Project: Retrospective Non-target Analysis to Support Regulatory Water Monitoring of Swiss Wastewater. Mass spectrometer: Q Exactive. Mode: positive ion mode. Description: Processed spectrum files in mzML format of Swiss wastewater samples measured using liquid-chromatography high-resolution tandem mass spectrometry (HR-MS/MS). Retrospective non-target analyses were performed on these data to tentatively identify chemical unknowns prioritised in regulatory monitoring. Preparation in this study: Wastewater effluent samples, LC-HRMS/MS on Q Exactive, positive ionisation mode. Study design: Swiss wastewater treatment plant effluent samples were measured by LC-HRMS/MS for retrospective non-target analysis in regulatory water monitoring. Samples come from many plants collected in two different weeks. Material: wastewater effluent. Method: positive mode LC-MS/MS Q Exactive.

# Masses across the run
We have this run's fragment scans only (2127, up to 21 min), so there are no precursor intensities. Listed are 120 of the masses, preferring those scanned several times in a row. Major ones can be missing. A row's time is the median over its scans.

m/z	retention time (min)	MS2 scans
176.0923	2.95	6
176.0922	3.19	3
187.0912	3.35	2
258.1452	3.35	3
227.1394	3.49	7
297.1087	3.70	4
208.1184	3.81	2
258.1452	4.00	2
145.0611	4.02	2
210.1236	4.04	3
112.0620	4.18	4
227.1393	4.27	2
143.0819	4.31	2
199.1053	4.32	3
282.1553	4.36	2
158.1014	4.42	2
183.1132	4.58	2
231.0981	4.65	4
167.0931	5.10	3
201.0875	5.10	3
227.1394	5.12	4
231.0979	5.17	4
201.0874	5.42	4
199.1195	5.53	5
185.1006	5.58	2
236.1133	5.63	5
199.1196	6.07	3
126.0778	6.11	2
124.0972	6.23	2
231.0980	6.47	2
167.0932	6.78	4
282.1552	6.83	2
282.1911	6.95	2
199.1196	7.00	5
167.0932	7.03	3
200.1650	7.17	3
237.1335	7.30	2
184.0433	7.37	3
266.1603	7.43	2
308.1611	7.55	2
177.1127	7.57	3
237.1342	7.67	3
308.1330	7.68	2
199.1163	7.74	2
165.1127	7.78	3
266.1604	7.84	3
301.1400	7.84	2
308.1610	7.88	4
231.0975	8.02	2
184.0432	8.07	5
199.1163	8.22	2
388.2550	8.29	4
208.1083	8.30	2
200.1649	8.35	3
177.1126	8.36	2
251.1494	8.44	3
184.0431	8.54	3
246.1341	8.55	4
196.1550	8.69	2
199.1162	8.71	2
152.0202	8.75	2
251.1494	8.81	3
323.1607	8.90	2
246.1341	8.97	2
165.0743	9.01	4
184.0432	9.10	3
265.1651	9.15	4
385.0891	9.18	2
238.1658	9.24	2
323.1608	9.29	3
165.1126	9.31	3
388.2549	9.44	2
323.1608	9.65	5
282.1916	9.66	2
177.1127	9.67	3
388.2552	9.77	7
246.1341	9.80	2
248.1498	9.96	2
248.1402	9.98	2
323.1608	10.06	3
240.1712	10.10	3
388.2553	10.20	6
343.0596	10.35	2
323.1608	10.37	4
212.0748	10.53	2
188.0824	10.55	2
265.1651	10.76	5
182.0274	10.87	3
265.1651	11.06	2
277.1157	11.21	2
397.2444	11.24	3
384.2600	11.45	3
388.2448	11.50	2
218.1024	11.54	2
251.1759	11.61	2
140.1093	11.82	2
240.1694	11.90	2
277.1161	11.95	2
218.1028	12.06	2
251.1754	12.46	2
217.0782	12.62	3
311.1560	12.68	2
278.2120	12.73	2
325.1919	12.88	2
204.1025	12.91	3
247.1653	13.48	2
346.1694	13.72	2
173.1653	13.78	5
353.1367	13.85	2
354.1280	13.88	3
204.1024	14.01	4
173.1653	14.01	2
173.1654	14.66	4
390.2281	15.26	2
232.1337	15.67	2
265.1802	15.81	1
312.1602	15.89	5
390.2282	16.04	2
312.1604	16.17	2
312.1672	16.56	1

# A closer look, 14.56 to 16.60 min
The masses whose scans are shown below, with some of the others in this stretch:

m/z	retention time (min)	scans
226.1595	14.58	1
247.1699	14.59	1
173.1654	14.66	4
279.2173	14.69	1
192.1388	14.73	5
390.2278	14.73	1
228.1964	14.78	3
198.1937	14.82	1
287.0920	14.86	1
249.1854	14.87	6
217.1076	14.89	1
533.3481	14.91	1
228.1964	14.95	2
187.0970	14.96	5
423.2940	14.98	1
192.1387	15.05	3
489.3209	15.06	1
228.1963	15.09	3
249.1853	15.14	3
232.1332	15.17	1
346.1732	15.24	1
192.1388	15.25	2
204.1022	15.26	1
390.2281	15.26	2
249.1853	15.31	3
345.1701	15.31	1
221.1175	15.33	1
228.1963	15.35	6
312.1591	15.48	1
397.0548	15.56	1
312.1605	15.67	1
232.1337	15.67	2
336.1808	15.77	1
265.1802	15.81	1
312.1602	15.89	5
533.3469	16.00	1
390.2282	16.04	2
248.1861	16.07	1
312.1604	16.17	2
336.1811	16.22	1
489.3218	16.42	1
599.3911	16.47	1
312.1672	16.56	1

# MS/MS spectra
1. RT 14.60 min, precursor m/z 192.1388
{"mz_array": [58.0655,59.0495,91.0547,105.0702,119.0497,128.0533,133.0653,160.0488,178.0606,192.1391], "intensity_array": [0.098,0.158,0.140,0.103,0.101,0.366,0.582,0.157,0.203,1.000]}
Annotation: Composition C12H18NO+; not identified further. Confidence 0.97.
Fragment ions:
58.0655 C3H8N+
59.0495 C3H7O+
91.0547 C7H7+
105.0702 C8H9+ (loss of C4H9NO)
119.0497 C8H7O+ (loss of C4H11N)
133.0653 C9H9O+ (loss of C3H9N)
192.1391 C12H18NO+ precursor

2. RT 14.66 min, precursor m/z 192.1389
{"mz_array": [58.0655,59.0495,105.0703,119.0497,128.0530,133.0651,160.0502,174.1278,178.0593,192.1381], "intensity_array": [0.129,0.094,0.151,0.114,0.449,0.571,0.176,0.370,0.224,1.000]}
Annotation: Composition C12H18NO+; not identified further. Confidence 0.97.
Fragment ions:
58.0655 C3H8N+
59.0495 C3H7O+
105.0703 C8H9+ (loss of C4H9NO)
119.0497 C8H7O+ (loss of C4H11N)
133.0651 C9H9O+ (loss of C3H9N)
174.1278 C12H16N+ (loss of H2O)
192.1381 C12H18NO+ precursor

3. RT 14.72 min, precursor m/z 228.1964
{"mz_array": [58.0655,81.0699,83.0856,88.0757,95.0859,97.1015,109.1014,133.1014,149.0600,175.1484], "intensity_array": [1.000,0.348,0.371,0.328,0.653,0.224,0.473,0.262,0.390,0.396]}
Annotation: Composition C13H26NO2+; not identified further. Confidence 1.00.
Fragment ions:
81.0699 C6H9+
83.0856 C6H11+
95.0859 C7H11+
97.1015 C7H13+
109.1014 C8H13+
133.1014 C10H13+
175.1484 C13H19+ (loss of 2 H2O + NH3)

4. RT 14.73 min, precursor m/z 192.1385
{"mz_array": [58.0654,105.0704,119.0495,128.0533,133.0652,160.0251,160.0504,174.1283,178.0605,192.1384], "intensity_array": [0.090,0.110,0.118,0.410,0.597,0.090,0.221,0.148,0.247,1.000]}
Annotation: Composition C12H18NO+; not identified further. Confidence 0.97.
Fragment ions:
58.0654 C3H8N+
105.0704 C8H9+ (loss of C4H9NO)
119.0495 C8H7O+ (loss of C4H11N)
133.0652 C9H9O+ (loss of C3H9N)
174.1283 C12H16N+ (loss of H2O)
192.1384 C12H18NO+ precursor

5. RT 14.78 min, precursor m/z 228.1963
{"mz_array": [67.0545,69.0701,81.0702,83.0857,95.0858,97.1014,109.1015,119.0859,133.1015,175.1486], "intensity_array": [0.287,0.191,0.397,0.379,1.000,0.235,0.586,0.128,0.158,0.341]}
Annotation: Composition C13H26NO2+; not identified further. Confidence 1.00. Likely class: Fatty Acyls.
Fragment ions:
67.0545 C5H7+
69.0701 C5H9+
81.0702 C6H9+
83.0857 C6H11+
95.0858 C7H11+
97.1014 C7H13+
109.1015 C8H13+
119.0859 C9H11+
133.1015 C10H13+
175.1486 C13H19+ (loss of 2 H2O + NH3)

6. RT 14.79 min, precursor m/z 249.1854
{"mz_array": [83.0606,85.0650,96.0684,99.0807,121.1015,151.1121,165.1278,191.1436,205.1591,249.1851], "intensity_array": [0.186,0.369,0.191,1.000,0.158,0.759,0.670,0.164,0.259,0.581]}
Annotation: Composition C16H25O2+; not identified further. Confidence 1.00.
Fragment ions:
85.0650 C5H9O+
99.0807 C6H11O+
121.1015 C9H13+
151.1121 C10H15O+ (loss of C6H10O)
165.1278 C11H17O+ (loss of C5H8O)
191.1436 C13H19O+ (loss of C3H6O)
205.1591 C14H21O+ (loss of C2H4O)
249.1851 C16H25O2+ precursor

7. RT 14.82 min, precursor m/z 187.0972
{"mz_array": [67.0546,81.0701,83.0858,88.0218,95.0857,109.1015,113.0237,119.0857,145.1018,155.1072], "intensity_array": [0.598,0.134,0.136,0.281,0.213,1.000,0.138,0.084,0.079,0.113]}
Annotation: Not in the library, but it fragments like FA 9:2 offset by +31.9898 = +O2. So [M+H]+ of C9H14O4. Reads as two more oxygens. The scaffold is a hypothesis.
Fragment ions:
67.0546 C5H7+
81.0701 C6H9+
83.0858 C6H11+
95.0857 C7H11+ (loss of C2H4O4)
109.1015 C8H13+ (loss of CH2O4)

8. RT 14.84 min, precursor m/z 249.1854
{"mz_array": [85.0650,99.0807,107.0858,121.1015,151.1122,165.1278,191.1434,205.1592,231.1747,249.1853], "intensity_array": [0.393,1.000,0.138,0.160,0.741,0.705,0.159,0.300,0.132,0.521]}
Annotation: Ion C16H25O2+, likely [M+H]+ of C16H24O2; structure open. Confidence 0.85.
Fragment ions:
85.0650 C5H9O+
99.0807 C6H11O+
107.0858 C8H11+
121.1015 C9H13+
151.1122 C10H15O+ (loss of C6H10O)
165.1278 C11H17O+ (loss of C5H8O)
191.1434 C13H19O+ (loss of C3H6O)
205.1592 C14H21O+ (loss of C2H4O)
231.1747 C16H23O+ (loss of H2O)
249.1853 C16H25O2+ precursor

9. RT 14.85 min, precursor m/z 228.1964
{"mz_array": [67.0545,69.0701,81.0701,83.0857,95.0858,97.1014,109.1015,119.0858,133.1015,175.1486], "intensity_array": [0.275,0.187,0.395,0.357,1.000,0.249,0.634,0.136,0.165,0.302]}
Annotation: Composition C13H26NO2+; not identified further. Confidence 1.00. Likely class: Fatty Acyls.
Fragment ions:
67.0545 C5H7+
69.0701 C5H9+
81.0701 C6H9+
83.0857 C6H11+
95.0858 C7H11+
97.1014 C7H13+
109.1015 C8H13+
119.0858 C9H11+
133.1015 C10H13+
175.1486 C13H19+ (loss of 2 H2O + NH3)

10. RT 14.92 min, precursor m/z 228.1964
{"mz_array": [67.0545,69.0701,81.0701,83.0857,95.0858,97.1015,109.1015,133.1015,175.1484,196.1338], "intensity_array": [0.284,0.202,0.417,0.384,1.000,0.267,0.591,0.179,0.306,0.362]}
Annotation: Composition C13H26NO2+; not identified further. Confidence 1.00. Likely class: Fatty Acyls.
Fragment ions:
67.0545 C5H7+
69.0701 C5H9+
81.0701 C6H9+
83.0857 C6H11+
95.0858 C7H11+
97.1015 C7H13+
109.1015 C8H13+
133.1015 C10H13+
175.1484 C13H19+ (loss of 2 H2O + NH3)

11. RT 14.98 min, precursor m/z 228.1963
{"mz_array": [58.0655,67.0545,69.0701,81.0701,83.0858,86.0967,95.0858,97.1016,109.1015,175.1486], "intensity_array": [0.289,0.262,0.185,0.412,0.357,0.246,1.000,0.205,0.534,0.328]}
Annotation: Composition C13H26NO2+; not identified further. Confidence 1.00. Likely class: Fatty Acyls.
Fragment ions:
58.0655 C3H8N+
67.0545 C5H7+
69.0701 C5H9+
81.0701 C6H9+
83.0858 C6H11+
86.0967 C5H12N+
95.0858 C7H11+
97.1016 C7H13+
109.1015 C8H13+
175.1486 C13H19+ (loss of 2 H2O + NH3)

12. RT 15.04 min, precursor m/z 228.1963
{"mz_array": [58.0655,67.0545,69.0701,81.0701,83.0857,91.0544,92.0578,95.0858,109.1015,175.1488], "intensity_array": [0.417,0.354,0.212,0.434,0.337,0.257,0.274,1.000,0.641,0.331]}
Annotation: Composition C13H26NO2+; not identified further. Confidence 0.99.
Fragment ions:
67.0545 C5H7+
69.0701 C5H9+
81.0701 C6H9+
83.0857 C6H11+
91.0544 C7H7+
95.0858 C7H11+
109.1015 C8H13+
175.1488 C13H19+ (loss of 2 H2O + NH3)

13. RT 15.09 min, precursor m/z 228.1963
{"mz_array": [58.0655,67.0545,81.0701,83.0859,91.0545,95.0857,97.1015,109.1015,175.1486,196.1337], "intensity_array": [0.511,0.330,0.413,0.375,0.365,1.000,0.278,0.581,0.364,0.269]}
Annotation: Composition C13H26NO2+; not identified further. Confidence 1.00.
Fragment ions:
67.0545 C5H7+
81.0701 C6H9+
83.0859 C6H11+
91.0545 C7H7+
95.0857 C7H11+
97.1015 C7H13+
109.1015 C8H13+
175.1486 C13H19+ (loss of 2 H2O + NH3)

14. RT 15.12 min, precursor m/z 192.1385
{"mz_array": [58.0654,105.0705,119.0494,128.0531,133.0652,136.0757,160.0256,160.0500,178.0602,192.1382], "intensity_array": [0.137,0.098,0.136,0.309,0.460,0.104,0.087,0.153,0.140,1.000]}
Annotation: Composition C12H18NO+; not identified further. Confidence 0.97.
Fragment ions:
58.0654 C3H8N+
105.0705 C8H9+ (loss of C4H9NO)
119.0494 C8H7O+ (loss of C4H11N)
133.0652 C9H9O+ (loss of C3H9N)
136.0757 C8H10NO+ (loss of C4H8)
192.1382 C12H18NO+ precursor

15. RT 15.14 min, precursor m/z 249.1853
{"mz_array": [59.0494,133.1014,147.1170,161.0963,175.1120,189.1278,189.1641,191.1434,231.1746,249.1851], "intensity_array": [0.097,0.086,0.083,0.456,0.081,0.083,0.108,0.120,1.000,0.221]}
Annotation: Ion C16H25O2+, likely [M+H]+ of C16H24O2; structure open. Confidence 0.96.
Structure candidates for C16H24O2 [M+H]+, most likely first:
CC1=C2CC3CC(CO)C(C)C2(CC1=O)C3(C)C, p=0.13
CCCC1CCC2=C(CCC3(C)C2=CCC3O)O1, p=0.08
CC1(C)CCCC2(C)C1=CC(=O)C1(C)OCCC21, p=0.04
not listed, p=0.75
Fragment ions:
59.0494 C3H7O+
133.1014 C10H13+
147.1170 C11H15+
161.0963 C11H13O+ (loss of C5H12O)
175.1120 C12H15O+ (loss of C4H10O)
189.1278 C13H17O+ (loss of C3H8O)
189.1641 C14H21+ (loss of C2H4O2)
191.1434 C13H19O+ (loss of C3H6O)
231.1746 C16H23O+ (loss of H2O)
249.1851 C16H25O2+ precursor

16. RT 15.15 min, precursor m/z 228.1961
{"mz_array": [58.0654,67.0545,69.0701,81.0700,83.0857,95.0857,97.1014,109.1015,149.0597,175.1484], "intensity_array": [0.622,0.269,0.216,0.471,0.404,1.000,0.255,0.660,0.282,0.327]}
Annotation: Composition C13H26NO2+; not identified further. Confidence 1.00.
Fragment ions:
67.0545 C5H7+
69.0701 C5H9+
81.0700 C6H9+
83.0857 C6H11+
95.0857 C7H11+
97.1014 C7H13+
109.1015 C8H13+
175.1484 C13H19+ (loss of 2 H2O + NH3)

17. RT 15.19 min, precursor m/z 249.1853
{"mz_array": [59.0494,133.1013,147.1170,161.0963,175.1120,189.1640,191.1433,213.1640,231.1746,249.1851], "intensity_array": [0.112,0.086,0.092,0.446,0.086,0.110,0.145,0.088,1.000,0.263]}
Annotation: Ion C16H25O2+, likely [M+H]+ of C16H24O2; structure open. Confidence 0.96.
Structure candidates for C16H24O2 [M+H]+, most likely first:
CC1=C2CC3CC(CO)C(C)C2(CC1=O)C3(C)C, p=0.13
CCCC1CCC2=C(CCC3(C)C2=CCC3O)O1, p=0.08
CC1(C)CCCC2(C)C1=CC(=O)C1(C)OCCC21, p=0.04
not listed, p=0.75
Fragment ions:
59.0494 C3H7O+
133.1013 C10H13+
147.1170 C11H15+
161.0963 C11H13O+ (loss of C5H12O)
175.1120 C12H15O+ (loss of C4H10O)
189.1640 C14H21+ (loss of C2H4O2)
191.1433 C13H19O+ (loss of C3H6O)
213.1640 C16H21+ (loss of 2 H2O)
231.1746 C16H23O+ (loss of H2O)
249.1851 C16H25O2+ precursor

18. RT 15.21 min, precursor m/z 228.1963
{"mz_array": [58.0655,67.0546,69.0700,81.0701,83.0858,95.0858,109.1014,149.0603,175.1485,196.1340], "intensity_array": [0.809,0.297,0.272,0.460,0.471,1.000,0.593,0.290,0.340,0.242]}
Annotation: Composition C13H26NO2+; not identified further. Confidence 1.00.
Fragment ions:
67.0546 C5H7+
69.0700 C5H9+
81.0701 C6H9+
83.0858 C6H11+
95.0858 C7H11+
109.1014 C8H13+
175.1485 C13H19+ (loss of 2 H2O + NH3)

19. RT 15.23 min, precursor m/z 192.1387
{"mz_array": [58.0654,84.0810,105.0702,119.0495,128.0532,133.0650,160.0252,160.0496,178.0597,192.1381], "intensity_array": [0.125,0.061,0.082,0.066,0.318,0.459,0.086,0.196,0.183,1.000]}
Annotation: Composition C12H18NO+; not identified further. Confidence 0.97.
Fragment ions:
58.0654 C3H8N+
84.0810 C5H10N+
105.0702 C8H9+ (loss of C4H9NO)
119.0495 C8H7O+ (loss of C4H11N)
133.0650 C9H9O+ (loss of C3H9N)
192.1381 C12H18NO+ precursor

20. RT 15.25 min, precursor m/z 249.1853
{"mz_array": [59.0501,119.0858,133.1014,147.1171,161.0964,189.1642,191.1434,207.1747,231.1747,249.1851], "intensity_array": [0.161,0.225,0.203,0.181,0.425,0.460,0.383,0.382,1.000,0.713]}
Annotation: Ion C16H25O2+, likely [M+H]+ of C16H24O2; structure open. Confidence 0.77.
Fragment ions:
59.0501 C3H7O+
119.0858 C9H11+
133.1014 C10H13+
147.1171 C11H15+
161.0964 C11H13O+ (loss of C5H12O)
189.1642 C14H21+ (loss of C2H4O2)
191.1434 C13H19O+ (loss of C3H6O)
207.1747 C14H23O+ (loss of C2H2O)
231.1747 C16H23O+ (loss of H2O)
249.1851 C16H25O2+ precursor

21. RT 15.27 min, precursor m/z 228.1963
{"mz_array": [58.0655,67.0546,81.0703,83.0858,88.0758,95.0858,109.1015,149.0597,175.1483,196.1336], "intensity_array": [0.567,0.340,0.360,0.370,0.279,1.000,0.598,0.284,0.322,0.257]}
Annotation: Composition C13H26NO2+; not identified further. Confidence 1.00.
Fragment ions:
67.0546 C5H7+
81.0703 C6H9+
83.0858 C6H11+
95.0858 C7H11+
109.1015 C8H13+
175.1483 C13H19+ (loss of 2 H2O + NH3)

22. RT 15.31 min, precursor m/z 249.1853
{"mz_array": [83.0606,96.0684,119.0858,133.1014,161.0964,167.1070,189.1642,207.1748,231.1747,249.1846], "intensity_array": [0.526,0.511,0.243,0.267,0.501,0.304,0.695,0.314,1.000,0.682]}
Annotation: Composition C16H25O2+; not identified further. Confidence 1.00.
Fragment ions:
119.0858 C9H11+
133.1014 C10H13+
161.0964 C11H13O+ (loss of C5H12O)
167.1070 C10H15O2+ (loss of C6H10)
189.1642 C14H21+ (loss of C2H4O2)
207.1748 C14H23O+ (loss of C2H2O)
231.1747 C16H23O+ (loss of H2O)
249.1846 C16H25O2+ precursor

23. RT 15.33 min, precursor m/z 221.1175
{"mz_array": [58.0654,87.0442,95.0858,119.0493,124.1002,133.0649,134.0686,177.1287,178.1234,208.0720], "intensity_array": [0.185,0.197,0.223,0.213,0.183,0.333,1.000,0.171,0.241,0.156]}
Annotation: Neutral losses: CO2 to 177.1287. By mass alone: 133.0649 C9H9O+, 119.0493 C8H7O+, 95.0858 C7H11+, 87.0442 C4H7O2+, 58.0654 C3H8N+. No confident formula. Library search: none.

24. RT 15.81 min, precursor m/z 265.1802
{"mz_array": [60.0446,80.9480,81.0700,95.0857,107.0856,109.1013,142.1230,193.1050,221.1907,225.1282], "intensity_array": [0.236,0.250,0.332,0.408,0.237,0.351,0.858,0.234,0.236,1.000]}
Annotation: Neutral losses: CO2 to 221.1907. By mass alone: 142.1230 C8H16NO+, 109.1013 C8H13+, 107.0856 C8H11+, 95.0857 C7H11+, 81.0700 C6H9+, 60.0446 C2H6NO+. No confident formula. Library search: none.

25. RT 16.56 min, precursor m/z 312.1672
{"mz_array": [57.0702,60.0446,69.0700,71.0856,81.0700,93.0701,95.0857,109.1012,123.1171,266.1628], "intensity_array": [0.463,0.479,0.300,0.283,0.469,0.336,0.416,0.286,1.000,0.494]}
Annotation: Neutral losses: CH2O2 to 266.1628. By mass alone: 123.1171 C9H15+, 109.1012 C8H13+, 95.0857 C7H11+, 93.0701 C7H9+, 81.0700 C6H9+, 71.0856 C5H11+, 69.0700 C5H9+, 60.0446 C2H6NO+, 57.0702 C4H9+. No confident formula. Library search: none.

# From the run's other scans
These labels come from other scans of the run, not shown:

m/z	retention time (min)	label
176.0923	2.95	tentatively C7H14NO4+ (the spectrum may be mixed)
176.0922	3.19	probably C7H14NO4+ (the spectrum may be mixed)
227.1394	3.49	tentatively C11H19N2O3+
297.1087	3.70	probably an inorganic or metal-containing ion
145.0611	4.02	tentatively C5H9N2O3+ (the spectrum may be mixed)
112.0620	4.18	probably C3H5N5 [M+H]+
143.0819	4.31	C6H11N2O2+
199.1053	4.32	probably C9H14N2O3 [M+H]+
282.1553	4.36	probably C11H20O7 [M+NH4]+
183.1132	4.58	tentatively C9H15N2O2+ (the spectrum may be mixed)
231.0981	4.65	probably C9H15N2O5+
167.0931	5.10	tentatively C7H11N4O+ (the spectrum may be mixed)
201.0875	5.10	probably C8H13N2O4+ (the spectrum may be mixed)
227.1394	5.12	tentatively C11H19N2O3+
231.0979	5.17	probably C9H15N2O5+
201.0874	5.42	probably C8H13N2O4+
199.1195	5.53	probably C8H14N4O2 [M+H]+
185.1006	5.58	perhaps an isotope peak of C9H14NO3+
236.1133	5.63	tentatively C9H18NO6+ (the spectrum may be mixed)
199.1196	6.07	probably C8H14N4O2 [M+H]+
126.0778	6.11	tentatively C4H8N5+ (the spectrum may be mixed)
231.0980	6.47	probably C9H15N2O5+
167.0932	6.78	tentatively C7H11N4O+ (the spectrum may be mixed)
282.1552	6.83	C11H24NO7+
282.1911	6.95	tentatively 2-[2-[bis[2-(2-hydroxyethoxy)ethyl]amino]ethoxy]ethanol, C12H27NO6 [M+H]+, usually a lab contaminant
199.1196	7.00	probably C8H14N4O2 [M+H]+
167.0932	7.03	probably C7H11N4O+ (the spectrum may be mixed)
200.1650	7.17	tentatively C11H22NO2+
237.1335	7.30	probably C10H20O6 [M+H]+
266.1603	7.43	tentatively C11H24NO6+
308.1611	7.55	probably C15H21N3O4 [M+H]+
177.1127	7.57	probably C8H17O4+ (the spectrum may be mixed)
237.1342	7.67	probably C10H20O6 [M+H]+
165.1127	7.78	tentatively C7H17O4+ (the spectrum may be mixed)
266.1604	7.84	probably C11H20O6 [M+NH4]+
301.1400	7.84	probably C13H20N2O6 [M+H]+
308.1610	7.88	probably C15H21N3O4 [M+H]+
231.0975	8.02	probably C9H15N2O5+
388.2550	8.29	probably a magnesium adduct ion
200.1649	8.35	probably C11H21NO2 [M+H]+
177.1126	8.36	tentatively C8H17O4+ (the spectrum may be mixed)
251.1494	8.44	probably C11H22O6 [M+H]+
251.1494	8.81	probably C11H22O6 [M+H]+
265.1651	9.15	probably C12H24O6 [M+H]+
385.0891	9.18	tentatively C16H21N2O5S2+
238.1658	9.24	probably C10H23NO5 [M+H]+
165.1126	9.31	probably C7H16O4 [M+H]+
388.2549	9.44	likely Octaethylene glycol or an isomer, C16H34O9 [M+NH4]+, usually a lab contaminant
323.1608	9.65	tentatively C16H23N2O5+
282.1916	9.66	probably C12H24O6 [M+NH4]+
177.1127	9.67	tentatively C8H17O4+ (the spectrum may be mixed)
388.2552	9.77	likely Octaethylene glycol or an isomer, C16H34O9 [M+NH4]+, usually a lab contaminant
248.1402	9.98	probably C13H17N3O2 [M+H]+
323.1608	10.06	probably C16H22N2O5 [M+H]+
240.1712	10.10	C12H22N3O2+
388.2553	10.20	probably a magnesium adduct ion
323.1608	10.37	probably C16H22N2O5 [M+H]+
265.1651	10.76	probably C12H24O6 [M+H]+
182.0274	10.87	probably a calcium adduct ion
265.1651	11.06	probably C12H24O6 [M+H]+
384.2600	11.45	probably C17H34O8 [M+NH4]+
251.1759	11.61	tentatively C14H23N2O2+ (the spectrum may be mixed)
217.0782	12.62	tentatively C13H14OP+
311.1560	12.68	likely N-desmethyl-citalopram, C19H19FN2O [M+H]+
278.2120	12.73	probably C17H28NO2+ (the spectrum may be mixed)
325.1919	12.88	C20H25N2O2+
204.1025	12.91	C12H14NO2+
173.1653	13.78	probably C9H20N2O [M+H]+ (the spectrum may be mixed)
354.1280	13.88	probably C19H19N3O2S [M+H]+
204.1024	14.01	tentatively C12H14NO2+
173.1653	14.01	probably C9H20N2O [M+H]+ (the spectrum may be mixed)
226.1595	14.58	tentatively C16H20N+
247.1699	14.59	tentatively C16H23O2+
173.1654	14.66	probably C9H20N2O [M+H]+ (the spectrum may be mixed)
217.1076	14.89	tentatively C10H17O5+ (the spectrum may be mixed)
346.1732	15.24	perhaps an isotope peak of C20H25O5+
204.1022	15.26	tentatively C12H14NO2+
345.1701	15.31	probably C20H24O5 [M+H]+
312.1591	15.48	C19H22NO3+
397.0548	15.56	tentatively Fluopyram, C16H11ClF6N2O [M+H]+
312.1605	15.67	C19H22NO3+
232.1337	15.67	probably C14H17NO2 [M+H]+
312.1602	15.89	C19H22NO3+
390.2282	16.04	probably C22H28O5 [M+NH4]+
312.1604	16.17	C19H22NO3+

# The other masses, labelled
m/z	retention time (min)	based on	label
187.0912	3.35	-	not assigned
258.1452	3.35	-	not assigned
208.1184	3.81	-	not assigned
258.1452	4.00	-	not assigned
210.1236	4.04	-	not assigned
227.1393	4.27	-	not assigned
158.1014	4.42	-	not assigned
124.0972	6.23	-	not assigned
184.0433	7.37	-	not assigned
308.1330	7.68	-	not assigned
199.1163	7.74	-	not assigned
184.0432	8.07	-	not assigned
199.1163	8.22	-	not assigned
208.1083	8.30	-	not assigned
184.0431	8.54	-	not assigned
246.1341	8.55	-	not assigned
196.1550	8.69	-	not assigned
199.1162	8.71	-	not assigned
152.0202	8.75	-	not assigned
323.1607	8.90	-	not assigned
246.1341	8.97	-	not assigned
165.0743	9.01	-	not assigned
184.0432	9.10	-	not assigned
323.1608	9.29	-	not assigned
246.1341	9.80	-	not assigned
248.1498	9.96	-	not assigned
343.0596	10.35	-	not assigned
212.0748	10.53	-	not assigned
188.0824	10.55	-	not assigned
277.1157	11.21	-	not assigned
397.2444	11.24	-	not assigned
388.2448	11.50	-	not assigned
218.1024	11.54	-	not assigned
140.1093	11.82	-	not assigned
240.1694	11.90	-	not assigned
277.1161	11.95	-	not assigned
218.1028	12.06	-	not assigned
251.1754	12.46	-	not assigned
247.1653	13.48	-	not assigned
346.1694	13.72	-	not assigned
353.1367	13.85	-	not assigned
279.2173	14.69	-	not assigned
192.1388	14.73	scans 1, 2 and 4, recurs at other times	C12H18NO+ (perhaps background, or a peak's tail)
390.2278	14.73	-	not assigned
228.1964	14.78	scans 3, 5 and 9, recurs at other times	C13H26NO2+ (perhaps background, or a peak's tail)
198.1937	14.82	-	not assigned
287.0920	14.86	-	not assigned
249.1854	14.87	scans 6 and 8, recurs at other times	probably C16H24O2 [M+H]+ (perhaps background, or a peak's tail)
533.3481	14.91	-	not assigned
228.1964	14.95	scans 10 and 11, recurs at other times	C13H26NO2+ (perhaps background, or a peak's tail)
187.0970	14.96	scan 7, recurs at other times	probably C9H14O4 [M+H]+ (perhaps background, or a peak's tail)
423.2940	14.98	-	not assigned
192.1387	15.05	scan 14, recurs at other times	C12H18NO+ (perhaps background, or a peak's tail)
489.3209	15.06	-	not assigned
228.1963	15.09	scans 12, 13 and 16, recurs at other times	C13H26NO2+ (perhaps background, or a peak's tail)
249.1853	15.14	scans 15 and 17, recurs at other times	probably C16H24O2 [M+H]+ (perhaps background, or a peak's tail)
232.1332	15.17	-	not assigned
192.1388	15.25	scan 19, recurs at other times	C12H18NO+ (perhaps background, or a peak's tail)
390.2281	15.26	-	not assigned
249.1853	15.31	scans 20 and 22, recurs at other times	probably C16H24O2 [M+H]+ (perhaps background, or a peak's tail)
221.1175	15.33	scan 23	not assigned
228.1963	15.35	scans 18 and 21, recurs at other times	C13H26NO2+ (perhaps background, or a peak's tail)
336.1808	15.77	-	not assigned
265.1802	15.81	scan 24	not assigned
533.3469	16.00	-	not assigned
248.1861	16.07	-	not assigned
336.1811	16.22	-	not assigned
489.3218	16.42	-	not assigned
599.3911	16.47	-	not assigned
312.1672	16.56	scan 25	not assigned